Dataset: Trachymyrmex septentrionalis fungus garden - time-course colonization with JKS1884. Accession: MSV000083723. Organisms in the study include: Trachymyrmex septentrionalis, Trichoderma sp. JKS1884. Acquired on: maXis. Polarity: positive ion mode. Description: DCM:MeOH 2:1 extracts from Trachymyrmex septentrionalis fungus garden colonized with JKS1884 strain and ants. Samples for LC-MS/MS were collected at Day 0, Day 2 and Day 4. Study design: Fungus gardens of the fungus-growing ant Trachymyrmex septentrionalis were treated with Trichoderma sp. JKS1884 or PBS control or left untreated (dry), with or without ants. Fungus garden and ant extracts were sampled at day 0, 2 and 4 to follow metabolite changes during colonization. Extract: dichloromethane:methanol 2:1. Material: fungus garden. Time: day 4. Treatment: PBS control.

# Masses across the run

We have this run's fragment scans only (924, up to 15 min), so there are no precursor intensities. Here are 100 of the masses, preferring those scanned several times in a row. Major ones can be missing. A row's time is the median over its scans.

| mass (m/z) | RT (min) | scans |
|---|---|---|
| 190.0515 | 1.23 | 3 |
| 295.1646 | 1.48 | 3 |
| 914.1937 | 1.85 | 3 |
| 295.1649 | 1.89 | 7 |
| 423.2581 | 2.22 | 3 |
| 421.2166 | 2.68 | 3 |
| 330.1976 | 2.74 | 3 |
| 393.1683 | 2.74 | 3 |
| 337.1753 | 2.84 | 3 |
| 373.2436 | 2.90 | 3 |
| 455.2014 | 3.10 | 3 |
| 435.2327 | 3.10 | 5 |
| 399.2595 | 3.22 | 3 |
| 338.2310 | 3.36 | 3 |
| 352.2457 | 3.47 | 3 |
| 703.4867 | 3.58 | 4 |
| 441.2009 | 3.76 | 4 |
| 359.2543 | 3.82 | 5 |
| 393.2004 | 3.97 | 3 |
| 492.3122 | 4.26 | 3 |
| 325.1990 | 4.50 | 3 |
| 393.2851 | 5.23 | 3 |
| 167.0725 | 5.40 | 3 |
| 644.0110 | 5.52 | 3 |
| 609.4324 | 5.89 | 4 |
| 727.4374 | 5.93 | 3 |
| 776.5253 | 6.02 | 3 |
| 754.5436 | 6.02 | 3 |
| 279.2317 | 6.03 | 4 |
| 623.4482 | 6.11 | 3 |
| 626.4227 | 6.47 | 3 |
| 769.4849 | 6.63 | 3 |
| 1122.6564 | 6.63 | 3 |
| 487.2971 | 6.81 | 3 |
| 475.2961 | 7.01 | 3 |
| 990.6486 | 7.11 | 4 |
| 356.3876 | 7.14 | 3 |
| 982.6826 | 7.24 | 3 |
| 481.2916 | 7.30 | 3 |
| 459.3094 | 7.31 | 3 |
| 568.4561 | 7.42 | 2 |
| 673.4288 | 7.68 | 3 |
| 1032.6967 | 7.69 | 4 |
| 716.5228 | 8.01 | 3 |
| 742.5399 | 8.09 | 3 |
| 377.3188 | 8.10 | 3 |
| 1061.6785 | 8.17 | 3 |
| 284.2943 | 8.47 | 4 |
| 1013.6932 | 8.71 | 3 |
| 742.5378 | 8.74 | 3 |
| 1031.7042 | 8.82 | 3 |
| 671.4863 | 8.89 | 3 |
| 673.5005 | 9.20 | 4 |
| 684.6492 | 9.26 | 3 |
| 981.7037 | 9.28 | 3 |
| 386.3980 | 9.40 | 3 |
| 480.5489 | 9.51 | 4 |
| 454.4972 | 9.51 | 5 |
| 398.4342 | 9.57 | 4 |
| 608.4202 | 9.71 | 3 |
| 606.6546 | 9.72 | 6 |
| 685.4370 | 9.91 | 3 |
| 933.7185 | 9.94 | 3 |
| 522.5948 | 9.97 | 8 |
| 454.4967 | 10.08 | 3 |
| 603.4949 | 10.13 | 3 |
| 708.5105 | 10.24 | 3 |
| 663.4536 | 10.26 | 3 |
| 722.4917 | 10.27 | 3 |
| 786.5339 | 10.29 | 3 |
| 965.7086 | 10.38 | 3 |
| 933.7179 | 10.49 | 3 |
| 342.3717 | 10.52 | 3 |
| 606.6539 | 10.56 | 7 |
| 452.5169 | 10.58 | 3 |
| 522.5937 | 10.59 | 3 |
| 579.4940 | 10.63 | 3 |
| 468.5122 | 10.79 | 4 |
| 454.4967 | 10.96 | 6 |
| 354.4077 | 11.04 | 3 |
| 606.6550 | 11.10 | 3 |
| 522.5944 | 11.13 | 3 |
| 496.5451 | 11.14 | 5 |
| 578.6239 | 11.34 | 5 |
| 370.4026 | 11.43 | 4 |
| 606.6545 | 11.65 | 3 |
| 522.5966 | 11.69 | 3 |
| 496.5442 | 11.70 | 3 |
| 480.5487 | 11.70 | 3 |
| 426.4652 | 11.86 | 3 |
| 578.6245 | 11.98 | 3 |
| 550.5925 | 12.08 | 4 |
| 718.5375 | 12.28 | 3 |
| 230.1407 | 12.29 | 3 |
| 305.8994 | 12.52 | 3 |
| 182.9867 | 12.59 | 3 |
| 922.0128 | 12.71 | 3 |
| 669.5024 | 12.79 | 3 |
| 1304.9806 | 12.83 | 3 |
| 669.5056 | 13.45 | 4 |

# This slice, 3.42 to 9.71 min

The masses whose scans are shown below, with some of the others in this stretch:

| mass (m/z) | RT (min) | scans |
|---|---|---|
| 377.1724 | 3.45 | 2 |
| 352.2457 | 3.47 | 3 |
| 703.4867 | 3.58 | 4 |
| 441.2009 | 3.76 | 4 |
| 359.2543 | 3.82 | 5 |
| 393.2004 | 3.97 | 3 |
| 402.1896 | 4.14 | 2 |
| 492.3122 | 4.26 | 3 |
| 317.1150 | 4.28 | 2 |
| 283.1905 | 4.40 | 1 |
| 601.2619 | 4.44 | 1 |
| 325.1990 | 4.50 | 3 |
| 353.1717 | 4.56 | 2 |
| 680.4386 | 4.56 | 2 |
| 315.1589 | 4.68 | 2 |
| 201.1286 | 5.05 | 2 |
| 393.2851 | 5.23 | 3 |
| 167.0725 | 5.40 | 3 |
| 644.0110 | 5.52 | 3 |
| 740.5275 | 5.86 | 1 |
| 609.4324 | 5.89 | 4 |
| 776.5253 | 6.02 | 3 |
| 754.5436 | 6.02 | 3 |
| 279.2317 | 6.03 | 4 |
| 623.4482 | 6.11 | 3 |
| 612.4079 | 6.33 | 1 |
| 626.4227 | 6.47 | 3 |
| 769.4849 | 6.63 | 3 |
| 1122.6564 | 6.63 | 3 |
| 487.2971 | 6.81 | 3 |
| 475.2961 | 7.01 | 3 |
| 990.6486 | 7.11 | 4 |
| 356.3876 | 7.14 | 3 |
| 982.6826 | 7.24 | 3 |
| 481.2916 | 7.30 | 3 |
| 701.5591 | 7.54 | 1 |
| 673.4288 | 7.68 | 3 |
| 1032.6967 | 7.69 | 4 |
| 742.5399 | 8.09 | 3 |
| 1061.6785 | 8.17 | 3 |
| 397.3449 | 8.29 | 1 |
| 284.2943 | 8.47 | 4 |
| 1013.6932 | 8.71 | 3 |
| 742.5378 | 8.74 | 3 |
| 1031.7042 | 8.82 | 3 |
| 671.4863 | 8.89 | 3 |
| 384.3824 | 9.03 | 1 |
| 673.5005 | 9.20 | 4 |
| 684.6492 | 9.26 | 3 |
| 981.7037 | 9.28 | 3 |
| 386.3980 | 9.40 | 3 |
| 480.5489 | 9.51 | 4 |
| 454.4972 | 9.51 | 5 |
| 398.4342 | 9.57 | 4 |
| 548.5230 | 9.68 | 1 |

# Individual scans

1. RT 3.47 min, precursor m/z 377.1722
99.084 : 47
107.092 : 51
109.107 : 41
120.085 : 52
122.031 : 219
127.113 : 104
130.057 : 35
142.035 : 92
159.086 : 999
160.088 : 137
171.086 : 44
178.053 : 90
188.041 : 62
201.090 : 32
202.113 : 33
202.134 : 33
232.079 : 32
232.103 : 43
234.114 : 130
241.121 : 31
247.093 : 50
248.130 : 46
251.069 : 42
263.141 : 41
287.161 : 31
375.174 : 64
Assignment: Ion C16H29N2O6S+, likely [M+H]+ of C16H28N2O6S; structure open.
Peaks:
120.085: C5H14NS+
127.113: C8H15O+
142.035: C2H8NO6+
159.086: C8H15OS+
171.086: C9H15OS+
232.103: C10H18NO3S+
234.114: C13H16NO3+
247.093: C9H15N2O6+
248.130: C14H18NO3+
263.141: C14H19N2O3+
Possible structures for C16H28N2O6S [M+H]+ (probability):
CCCCCC(=O)CCSCC(NC(=O)CCC(N)C(=O)O)C(=O)O (in silico) (0.19)
none of these (0.81)

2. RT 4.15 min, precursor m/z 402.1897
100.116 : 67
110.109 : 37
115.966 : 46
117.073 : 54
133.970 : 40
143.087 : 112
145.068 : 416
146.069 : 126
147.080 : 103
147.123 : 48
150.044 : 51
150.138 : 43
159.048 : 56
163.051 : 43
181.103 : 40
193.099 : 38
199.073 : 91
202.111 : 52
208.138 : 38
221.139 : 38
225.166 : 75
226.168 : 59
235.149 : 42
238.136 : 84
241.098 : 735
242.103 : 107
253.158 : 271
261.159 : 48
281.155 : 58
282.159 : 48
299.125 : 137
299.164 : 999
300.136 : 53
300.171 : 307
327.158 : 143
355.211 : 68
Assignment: Tentative composition C22H28NO6+. This scan alone may not settle the call.

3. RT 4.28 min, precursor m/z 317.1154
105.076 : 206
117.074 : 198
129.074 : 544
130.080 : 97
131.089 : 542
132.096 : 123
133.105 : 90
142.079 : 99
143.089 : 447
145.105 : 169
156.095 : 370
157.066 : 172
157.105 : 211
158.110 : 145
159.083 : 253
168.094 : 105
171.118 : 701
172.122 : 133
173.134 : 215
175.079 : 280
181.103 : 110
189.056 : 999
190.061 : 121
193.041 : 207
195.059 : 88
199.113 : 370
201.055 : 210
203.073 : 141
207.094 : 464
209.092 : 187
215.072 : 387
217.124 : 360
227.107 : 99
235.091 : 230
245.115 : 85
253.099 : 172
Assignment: Low-mass fragments fit 173.134 C13H17+, 171.118 C13H15+. Candidate ion formulas, none certain: C13H21N2O5S+, score 0.12. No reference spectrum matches.

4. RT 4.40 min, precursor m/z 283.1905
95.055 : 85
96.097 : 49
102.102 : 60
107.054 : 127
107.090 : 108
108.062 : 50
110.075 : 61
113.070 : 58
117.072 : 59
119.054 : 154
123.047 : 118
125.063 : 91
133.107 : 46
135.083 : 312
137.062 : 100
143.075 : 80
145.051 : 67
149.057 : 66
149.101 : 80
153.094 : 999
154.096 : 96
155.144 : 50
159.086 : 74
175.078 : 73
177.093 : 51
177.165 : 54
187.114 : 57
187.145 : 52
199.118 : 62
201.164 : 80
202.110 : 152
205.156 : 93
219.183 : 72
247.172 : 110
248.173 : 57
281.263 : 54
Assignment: The ion is C16H27O4+. Much of the strong signal is not assigned to this ion.

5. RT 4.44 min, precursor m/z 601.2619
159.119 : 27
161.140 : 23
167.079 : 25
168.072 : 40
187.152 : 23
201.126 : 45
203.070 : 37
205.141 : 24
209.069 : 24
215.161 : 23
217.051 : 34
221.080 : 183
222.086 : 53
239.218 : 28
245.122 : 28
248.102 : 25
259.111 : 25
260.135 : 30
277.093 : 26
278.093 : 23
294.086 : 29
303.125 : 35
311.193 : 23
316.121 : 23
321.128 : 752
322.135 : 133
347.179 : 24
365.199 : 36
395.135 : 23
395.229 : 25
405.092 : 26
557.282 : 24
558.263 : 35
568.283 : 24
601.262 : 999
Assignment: Tentative composition C30H42NaO11+.
Peaks:
201.126: C12H18NaO+
217.051: C12H9O4+
303.125: C17H19O5+
365.199: C20H29O6+
601.262: C30H42NaO11+ (precursor)

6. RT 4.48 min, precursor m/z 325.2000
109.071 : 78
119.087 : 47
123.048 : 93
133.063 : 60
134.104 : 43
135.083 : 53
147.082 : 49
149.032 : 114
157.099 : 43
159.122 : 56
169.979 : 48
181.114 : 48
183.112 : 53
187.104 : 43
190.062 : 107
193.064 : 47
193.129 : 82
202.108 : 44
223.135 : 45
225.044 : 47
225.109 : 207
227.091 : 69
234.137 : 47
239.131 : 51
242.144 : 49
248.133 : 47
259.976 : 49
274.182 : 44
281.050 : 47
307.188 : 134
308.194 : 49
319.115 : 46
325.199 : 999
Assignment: Tentative composition C16H30NaO5+. This scan alone may not settle the call.

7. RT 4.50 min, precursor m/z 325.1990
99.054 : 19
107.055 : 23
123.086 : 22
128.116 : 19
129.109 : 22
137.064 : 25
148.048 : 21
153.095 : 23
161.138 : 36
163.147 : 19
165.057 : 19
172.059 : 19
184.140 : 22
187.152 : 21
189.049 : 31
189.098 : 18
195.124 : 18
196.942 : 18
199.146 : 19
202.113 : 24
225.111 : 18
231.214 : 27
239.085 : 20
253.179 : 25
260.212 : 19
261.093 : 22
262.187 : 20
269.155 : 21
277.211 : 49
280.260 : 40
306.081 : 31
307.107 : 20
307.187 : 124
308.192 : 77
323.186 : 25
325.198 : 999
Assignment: Tentative composition C16H30NaO5+. This scan alone may not settle the call.

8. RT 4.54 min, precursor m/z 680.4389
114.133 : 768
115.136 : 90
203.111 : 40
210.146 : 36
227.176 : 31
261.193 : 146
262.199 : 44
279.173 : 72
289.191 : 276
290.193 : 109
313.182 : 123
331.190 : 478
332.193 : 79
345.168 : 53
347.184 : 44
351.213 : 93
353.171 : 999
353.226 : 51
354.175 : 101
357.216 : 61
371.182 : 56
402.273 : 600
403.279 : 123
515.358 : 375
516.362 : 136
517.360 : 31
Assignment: Tentative composition C38H58N5O6+.
Peaks:
261.193: C11H25N4O3+
279.173: C15H23N2O3+
313.182: C20H25O3+
351.213: C27H27+
353.171: C17H25N2O6+
353.226: C22H29N2O2+
357.216: C16H29N4O5+
371.182: C29H23+
402.273: C18H36N5O5+
515.358: C35H47O3+

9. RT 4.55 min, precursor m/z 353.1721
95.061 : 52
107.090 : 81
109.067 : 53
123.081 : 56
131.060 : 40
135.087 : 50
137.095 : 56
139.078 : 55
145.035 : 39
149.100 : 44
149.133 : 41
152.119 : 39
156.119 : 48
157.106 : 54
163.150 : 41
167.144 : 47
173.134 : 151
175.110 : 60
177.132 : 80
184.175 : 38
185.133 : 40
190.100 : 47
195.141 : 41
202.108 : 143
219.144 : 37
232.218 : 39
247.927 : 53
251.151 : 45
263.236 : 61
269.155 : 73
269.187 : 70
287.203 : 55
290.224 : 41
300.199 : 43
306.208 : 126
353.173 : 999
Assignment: Tentative composition C20H26NaO4+. This scan alone may not settle the call.

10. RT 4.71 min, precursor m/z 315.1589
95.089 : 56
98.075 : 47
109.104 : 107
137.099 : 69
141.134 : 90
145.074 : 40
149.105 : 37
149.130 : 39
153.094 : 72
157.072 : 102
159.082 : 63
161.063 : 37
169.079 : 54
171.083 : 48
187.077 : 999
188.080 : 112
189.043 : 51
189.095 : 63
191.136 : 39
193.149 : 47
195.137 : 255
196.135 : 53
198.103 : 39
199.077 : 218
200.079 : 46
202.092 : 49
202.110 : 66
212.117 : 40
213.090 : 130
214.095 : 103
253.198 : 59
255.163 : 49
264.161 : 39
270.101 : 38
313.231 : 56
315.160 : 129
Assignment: Ion C19H23O4+, likely [M+H]+ of C19H22O4; structure open.
Peaks:
159.082: C11H11O+
187.077: C12H11O2+
199.077: C13H11O2+
315.160: C19H23O4+ (precursor)

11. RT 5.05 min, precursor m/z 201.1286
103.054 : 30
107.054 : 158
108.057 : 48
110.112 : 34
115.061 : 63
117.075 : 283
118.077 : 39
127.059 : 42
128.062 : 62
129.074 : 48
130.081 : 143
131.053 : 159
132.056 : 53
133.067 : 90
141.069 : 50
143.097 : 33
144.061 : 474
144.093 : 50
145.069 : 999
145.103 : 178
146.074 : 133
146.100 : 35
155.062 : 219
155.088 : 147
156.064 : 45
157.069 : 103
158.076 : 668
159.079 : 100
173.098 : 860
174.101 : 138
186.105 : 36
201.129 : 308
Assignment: Neutral losses: C2H4 to 173.098, C2H6O to 155.088. Low-mass fragments fit 145.103 C11H13+. No formula scored well. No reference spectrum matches.

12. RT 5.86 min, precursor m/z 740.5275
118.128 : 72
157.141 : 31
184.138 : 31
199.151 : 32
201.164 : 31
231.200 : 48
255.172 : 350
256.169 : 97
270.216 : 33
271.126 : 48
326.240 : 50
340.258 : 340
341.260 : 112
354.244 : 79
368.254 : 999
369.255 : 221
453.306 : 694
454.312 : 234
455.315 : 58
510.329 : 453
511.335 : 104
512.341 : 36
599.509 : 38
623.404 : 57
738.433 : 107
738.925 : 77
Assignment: Ion C37H70N7O8+, likely [M+H]+ of C37H69N7O8; structure open. Class: Polypeptides.
Peaks:
255.172: C13H23N2O3+
326.240: C12H32N5O5+
340.258: C13H34N5O5+
369.255: C23H33N2O2+
623.404: C32H55N4O8+

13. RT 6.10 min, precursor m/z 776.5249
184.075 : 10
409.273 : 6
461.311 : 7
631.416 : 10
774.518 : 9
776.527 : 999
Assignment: Fragments are those of a phosphatidylcholine. Mass fits PC 36:7, C44H74NO8P, as [M+H]+.
Peaks:
184.075: C5H15NO4P+
631.416: C37H60O6P+
776.527: C44H75NO8P+ (precursor)

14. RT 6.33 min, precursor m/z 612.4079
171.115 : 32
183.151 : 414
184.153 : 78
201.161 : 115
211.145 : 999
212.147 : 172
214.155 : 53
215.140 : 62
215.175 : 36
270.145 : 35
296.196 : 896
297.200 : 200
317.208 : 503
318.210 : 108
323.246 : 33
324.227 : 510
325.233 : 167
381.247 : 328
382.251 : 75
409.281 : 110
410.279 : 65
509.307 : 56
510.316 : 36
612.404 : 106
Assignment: The ion is C29H54N7O7+.
Peaks:
183.151: C10H19N2O+
201.161: C10H21N2O2+
211.145: C11H19N2O2+
215.140: C10H19N2O3+
317.208: C15H29N2O5+
381.247: C14H33N6O6+
410.279: C20H36N5O4+
612.404: C29H54N7O7+ (precursor)

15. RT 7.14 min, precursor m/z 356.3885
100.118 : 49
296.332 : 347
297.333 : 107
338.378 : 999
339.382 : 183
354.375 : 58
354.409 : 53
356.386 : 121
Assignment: Ion C23H50NO+, likely [M+H]+ of C23H49NO; structure open.
Peaks:
296.332: C20H42N+ loss of C3H8O
338.378: C23H48N+ loss of H2O

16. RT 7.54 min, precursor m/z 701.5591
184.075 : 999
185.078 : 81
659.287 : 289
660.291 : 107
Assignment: Fragments are those of a sphingomyelin. Mass fits SM 34:2;O2, C39H77N2O6P, as [M+H]+.
Peaks:
184.075: C5H15NO4P+

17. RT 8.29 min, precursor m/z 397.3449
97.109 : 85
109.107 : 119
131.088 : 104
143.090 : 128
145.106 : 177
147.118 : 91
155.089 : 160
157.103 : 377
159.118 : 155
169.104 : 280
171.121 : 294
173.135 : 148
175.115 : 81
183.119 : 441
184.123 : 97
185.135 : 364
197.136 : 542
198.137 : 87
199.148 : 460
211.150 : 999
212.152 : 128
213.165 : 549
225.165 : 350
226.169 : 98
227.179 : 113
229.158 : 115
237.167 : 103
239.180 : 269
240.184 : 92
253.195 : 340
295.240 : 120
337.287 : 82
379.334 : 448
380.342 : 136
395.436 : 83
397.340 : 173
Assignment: The ion is C28H45O+. Class: Steroids and steroid derivatives.
Peaks:
147.118: C11H15+
157.103: C12H13+
159.118: C12H15+
183.119: C14H15+
199.148: C15H19+
211.150: C16H19+
213.165: C16H21+
225.165: C17H21+
239.180: C18H23+
253.195: C19H25+

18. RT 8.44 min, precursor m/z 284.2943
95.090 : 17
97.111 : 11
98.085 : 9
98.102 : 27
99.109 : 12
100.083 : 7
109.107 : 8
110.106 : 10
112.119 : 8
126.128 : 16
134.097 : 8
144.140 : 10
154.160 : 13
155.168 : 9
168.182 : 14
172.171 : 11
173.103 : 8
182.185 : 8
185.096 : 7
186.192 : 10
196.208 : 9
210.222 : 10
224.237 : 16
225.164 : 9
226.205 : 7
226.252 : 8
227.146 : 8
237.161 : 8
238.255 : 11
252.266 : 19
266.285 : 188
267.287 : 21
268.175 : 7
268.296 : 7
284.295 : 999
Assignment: Ion C18H38NO+, likely [M+H]+ of C18H37NO; structure open.
Peaks:
126.128: C8H16N+
144.140: C8H18NO+
154.160: C10H20N+
172.171: C10H22NO+
210.222: C14H28N+ loss of C4H10O
224.237: C15H30N+ loss of C3H8O
238.255: C16H32N+ loss of C2H6O
266.285: C18H36N+ loss of H2O
284.295: C18H38NO+ (precursor)
Possible structures for C18H37NO [M+H]+ (probability):
N-octadecylidenehydroxylamine, CCCCCCCCCCCCCCCCCC=NO (0.32)
N-octadecan-2-ylidenehydroxylamine, CCCCCCCCCCCCCCCCC(C)=NO (0.13)
none of these (0.55)

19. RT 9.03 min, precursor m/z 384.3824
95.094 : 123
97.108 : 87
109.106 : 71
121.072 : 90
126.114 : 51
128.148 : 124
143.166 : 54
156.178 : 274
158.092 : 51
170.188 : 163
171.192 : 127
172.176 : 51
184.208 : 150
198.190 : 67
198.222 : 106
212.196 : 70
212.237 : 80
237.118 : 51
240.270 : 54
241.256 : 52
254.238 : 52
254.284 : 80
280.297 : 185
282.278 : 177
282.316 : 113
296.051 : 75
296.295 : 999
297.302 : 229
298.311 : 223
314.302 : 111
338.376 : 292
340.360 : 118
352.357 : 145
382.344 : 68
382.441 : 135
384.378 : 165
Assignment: The ion is C24H50NO2+.
Peaks:
184.208: C12H26N+
198.222: C13H28N+
212.237: C14H30N+
240.270: C16H34N+
241.256: C16H33O+
282.316: C19H40N+
296.295: C19H38NO+ loss of C5H12O
298.311: C19H40NO+ loss of C5H10O
340.360: C22H46NO+ loss of C2H4O
352.357: C23H46NO+ loss of CH4O

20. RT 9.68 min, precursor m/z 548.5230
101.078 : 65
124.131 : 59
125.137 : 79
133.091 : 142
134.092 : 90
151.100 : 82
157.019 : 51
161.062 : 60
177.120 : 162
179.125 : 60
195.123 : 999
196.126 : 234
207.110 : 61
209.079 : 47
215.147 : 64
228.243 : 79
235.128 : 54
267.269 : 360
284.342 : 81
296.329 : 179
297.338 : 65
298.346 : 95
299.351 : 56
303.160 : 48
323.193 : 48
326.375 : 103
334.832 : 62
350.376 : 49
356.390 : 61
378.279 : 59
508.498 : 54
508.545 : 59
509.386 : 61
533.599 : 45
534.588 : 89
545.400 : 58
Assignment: Tentative composition C32H70NO5+. This scan alone may not settle the call.
Peaks:
195.123: C8H19O5+
267.269: C18H35O+
356.390: C23H50NO+
Possible structures for C32H66O5 [M+NH4]+ (probability):
CCCCCCCCCCCCCCCCCCCCCCCCOCCOCCOCCOCCO (in silico) (0.12)
none of these (0.88)

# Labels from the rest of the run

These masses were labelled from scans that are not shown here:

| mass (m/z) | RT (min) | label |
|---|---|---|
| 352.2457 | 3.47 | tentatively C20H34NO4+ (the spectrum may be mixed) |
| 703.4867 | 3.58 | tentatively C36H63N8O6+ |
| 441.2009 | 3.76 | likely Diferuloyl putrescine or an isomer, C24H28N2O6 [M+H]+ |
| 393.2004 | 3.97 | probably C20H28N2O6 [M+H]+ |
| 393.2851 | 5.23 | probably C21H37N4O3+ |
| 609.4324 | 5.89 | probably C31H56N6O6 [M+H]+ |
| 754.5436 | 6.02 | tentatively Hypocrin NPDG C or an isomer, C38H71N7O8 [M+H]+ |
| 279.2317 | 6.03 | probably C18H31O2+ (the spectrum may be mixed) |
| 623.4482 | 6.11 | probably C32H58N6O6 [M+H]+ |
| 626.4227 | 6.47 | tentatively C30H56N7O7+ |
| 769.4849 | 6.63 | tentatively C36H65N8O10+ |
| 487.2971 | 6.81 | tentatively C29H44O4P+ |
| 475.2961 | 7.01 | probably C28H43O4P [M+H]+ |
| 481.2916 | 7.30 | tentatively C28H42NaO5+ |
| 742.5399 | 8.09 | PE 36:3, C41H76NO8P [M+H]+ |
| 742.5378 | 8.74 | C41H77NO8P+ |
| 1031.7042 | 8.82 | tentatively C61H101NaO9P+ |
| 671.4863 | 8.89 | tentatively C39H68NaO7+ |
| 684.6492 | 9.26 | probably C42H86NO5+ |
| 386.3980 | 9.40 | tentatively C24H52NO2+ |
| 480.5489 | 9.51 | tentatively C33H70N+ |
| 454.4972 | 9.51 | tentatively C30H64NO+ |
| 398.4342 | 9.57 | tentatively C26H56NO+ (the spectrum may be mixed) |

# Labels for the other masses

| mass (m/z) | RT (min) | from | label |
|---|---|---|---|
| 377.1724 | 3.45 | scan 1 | probably C16H28N2O6S [M+H]+ |
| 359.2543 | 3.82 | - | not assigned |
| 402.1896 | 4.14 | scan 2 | tentatively C22H28NO6+ |
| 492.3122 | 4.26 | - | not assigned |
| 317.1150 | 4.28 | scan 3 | not assigned |
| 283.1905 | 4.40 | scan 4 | probably C16H27O4+ (the spectrum may be mixed) |
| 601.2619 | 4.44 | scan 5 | tentatively C30H42NaO11+ |
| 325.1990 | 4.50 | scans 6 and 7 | tentatively C16H30NaO5+ |
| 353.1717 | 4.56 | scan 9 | tentatively C20H26NaO4+ |
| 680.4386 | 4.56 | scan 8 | tentatively C38H58N5O6+ |
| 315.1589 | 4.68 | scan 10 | probably C19H22O4 [M+H]+ |
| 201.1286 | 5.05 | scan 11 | not assigned |
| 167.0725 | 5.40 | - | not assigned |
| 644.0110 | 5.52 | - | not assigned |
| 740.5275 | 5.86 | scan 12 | probably C37H69N7O8 [M+H]+ |
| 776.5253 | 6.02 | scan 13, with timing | PC 36:7, C44H74NO8P [M+H]+, though it may just be [M+Na]+ of the molecule that gives 754.5436 (tentatively Hypocrin NPDG C or an isomer) |
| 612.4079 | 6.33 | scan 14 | C29H54N7O7+ |
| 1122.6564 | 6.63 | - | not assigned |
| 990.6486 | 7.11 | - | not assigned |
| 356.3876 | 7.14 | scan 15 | probably C23H49NO [M+H]+ |
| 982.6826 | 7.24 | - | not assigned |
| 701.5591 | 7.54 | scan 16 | SM 34:2;O2, C39H77N2O6P [M+H]+ |
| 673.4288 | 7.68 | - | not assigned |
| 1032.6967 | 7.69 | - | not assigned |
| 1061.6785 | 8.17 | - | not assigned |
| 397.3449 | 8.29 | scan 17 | C28H45O+ |
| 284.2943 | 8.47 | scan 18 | probably C18H37NO [M+H]+ |
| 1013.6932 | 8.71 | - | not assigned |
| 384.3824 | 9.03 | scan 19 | C24H50NO2+ |
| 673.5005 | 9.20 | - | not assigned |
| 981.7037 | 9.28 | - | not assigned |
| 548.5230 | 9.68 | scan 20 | tentatively C32H70NO5+ |